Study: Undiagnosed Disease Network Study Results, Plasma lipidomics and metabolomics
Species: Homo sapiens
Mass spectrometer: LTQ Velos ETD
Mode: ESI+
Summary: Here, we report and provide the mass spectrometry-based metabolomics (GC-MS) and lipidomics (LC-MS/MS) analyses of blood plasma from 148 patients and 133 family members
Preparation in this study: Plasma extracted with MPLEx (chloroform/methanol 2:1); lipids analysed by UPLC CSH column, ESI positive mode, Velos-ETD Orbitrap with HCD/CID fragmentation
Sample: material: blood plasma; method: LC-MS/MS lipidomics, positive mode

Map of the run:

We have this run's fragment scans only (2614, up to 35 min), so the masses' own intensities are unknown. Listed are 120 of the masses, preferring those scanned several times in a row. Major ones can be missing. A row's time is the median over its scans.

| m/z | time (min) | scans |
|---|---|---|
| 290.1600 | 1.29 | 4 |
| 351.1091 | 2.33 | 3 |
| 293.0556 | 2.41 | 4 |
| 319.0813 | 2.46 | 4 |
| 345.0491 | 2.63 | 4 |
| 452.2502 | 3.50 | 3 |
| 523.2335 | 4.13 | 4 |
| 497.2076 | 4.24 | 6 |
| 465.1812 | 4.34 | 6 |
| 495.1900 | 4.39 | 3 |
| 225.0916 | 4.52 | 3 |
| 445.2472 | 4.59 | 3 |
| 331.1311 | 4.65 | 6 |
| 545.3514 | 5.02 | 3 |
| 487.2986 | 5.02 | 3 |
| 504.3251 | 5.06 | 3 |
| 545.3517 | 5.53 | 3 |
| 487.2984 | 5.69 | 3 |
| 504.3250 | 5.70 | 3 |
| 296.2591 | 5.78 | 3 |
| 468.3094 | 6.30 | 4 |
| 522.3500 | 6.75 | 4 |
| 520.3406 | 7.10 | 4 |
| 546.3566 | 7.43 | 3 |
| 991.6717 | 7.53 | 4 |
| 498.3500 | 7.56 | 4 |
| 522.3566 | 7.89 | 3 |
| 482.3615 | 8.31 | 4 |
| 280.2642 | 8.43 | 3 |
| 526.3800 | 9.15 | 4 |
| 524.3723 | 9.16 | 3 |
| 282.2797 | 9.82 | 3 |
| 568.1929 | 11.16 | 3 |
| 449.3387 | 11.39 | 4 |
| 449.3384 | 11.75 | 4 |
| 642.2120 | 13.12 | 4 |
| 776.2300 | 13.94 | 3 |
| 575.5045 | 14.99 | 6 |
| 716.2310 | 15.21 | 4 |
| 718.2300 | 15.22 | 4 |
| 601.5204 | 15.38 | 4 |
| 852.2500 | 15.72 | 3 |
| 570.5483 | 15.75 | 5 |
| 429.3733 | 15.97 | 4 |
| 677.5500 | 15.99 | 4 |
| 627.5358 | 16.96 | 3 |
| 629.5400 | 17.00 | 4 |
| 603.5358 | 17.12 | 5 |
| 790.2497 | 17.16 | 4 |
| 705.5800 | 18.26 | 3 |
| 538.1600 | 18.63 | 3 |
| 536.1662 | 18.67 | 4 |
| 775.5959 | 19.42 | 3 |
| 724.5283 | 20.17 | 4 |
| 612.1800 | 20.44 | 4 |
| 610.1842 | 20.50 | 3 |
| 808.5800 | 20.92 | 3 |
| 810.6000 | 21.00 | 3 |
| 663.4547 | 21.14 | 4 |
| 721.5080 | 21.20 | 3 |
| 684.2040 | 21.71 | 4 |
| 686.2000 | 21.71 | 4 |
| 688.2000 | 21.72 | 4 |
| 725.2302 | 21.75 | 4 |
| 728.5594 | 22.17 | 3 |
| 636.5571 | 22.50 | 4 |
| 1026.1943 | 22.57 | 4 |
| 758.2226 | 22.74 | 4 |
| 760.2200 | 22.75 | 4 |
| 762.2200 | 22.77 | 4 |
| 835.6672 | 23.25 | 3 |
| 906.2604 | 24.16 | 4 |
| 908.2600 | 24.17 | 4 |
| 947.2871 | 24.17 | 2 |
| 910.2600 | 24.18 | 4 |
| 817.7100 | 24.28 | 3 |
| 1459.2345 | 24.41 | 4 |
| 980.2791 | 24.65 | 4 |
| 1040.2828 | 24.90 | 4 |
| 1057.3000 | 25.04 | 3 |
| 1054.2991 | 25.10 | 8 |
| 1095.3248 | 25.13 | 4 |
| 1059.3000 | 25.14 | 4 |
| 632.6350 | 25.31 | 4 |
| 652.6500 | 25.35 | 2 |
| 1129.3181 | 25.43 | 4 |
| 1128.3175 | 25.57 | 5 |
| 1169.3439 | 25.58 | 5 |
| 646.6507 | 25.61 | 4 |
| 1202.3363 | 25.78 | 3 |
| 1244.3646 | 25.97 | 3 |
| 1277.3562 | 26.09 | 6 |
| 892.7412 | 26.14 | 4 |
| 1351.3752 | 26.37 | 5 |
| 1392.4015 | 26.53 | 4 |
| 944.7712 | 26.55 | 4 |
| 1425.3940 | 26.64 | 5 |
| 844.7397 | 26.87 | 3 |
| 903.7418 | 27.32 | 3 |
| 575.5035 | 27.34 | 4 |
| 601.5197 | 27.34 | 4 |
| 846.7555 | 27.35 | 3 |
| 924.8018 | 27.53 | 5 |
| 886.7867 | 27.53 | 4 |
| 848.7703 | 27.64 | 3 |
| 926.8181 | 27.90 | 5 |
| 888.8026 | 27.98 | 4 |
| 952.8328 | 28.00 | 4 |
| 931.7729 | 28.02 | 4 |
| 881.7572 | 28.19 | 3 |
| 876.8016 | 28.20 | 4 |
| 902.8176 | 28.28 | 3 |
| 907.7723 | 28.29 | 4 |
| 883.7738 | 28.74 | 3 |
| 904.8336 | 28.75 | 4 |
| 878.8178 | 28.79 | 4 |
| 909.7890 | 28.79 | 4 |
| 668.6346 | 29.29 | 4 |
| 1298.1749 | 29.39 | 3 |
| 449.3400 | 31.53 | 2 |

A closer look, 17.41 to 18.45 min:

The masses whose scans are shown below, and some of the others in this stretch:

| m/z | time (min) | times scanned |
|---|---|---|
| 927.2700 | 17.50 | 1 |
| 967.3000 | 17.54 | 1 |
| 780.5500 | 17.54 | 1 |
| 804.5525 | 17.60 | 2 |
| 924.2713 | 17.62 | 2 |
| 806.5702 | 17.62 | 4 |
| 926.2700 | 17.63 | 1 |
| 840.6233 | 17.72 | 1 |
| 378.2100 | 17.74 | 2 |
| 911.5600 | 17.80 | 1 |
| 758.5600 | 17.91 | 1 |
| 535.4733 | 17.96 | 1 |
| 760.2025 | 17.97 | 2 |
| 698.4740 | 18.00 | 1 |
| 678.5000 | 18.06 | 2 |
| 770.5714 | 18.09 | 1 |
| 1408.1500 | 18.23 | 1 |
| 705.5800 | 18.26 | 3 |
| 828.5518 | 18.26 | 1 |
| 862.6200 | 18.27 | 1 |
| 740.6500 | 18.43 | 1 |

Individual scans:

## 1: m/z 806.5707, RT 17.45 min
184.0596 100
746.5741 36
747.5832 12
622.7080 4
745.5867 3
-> Best ion formula, uncertain: C46H81NO8P+. This scan alone may not settle the call.

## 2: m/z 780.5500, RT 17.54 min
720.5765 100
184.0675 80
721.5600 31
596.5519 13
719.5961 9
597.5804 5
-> Composition C44H79NO8P+; not identified further.

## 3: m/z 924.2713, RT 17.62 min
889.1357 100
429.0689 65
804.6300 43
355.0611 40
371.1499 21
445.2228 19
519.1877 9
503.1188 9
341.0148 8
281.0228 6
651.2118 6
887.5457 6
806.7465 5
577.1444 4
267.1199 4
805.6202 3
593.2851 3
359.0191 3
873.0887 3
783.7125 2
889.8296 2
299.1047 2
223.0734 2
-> Reads as siloxane background ion. This scan alone may not settle the call.

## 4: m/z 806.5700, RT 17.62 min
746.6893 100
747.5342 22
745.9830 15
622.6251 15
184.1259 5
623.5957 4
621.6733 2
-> Best ion formula, uncertain: C46H81NO8P+. Some main peaks are unassigned, so the spectrum may be mixed.

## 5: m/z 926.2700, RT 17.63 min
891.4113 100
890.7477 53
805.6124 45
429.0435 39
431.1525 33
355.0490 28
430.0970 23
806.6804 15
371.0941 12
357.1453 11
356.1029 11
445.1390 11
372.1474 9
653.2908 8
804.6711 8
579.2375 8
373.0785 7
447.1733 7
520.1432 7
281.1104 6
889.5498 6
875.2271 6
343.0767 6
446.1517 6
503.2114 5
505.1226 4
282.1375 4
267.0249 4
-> Reads as siloxane background ion. This scan alone may not settle the call.

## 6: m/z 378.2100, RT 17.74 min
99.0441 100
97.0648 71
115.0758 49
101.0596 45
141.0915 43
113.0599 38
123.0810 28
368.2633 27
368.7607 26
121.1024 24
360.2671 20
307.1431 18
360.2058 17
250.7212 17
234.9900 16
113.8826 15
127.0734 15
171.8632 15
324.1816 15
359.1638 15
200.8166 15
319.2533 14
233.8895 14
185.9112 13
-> Small ions: 141.0915 C8H13O2+, 123.0810 C8H11O+, 121.1024 C9H13+, 115.0758 C6H11O2+. Formula candidates: C21H32NO3S+ 0.32. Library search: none.

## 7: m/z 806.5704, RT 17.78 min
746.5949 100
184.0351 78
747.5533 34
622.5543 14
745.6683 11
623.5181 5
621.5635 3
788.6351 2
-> Best ion formula, uncertain: C46H81NO8P+. This scan alone may not settle the call.

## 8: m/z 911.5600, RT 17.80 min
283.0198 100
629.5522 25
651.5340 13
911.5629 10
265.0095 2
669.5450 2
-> Lipid PI 38:3 (C47H85O13P, [M+Na]+); chains and positions are not fixed.

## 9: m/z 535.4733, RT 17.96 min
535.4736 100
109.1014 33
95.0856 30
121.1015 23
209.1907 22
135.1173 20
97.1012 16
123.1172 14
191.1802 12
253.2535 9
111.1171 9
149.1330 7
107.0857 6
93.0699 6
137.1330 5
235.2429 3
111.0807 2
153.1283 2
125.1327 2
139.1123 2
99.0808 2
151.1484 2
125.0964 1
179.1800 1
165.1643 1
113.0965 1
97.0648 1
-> Best ion formula, uncertain: C34H63O4+.

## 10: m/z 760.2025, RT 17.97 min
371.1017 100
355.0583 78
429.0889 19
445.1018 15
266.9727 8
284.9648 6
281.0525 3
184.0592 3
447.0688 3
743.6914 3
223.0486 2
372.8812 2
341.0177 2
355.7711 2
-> Reads as siloxane background ion. This scan alone may not settle the call.

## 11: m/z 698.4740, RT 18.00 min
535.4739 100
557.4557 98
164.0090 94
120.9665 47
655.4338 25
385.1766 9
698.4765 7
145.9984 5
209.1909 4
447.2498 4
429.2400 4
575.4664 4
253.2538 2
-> C36H70NNaO8P+; most likely C36H70NO8P as [M+Na]+. No structure assigned. Class: Glycerophospholipids.

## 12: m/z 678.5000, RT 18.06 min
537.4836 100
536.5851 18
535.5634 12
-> Mass differences fit C2H8NO4P to 537.4836. Best ion formula, uncertain: C36H71NO8P+. What was isolated is the M+2 isotope of that ion.

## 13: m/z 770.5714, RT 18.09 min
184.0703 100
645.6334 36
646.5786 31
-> Composition C43H81NO8P+; not identified further.

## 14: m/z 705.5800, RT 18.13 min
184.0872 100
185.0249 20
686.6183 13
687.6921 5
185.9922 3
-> Best ion formula, uncertain: C40H82O7P+. This scan alone may not settle the call.

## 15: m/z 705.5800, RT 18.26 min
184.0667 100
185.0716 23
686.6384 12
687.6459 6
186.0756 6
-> Best ion formula, uncertain: C40H82O7P+. This scan alone may not settle the call. Some main peaks are unassigned, so the spectrum may be mixed.

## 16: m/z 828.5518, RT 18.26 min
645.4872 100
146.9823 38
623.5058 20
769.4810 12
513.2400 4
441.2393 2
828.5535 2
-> Peaks explained: 769.4810 C43H71NaO8P+, 513.2400 C27H39NaO6P+, 146.9823 C2H5NaO4P+. C46H80NNaO8P+; most likely C46H80NO8P as [M+Na]+. No structure assigned. Class: Glycerophospholipids.

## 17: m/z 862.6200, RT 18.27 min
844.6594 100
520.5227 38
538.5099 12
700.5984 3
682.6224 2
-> Best ion formula, uncertain: C46H88NO13+. This scan alone may not settle the call. Some main peaks are unassigned, so the spectrum may be mixed.

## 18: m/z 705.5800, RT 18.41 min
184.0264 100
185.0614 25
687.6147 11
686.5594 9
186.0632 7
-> Best ion formula, uncertain: C40H82O7P+. This scan alone may not settle the call. Some main peaks are unassigned, so the spectrum may be mixed.

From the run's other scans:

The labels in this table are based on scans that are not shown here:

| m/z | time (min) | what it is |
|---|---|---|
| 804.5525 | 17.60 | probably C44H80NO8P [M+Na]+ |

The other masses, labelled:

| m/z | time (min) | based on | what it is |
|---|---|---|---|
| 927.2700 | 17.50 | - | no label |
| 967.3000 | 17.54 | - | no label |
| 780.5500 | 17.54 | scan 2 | probably C44H79NO8P+ |
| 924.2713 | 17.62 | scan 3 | probably a siloxane background ion |
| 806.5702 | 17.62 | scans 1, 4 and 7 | tentatively C46H81NO8P+ |
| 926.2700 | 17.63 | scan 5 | probably a siloxane background ion |
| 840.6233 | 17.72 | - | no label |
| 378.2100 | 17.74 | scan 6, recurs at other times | no label (perhaps background, or a peak's tail) |
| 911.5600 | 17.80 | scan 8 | PI 38:3, C47H85O13P [M+Na]+ |
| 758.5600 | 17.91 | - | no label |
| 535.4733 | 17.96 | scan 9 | tentatively C34H63O4+ |
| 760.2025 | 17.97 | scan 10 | probably a siloxane background ion |
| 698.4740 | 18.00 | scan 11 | probably C36H70NO8P [M+Na]+ |
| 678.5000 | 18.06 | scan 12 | perhaps an isotope peak of C36H71NO8P+ |
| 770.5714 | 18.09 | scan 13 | probably C43H81NO8P+ |
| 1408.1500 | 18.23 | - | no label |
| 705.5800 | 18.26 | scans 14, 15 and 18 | tentatively C40H82O7P+ |
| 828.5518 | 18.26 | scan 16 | probably C46H80NO8P [M+Na]+ |
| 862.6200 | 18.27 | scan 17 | tentatively C46H88NO13+ (the spectrum may be mixed) |
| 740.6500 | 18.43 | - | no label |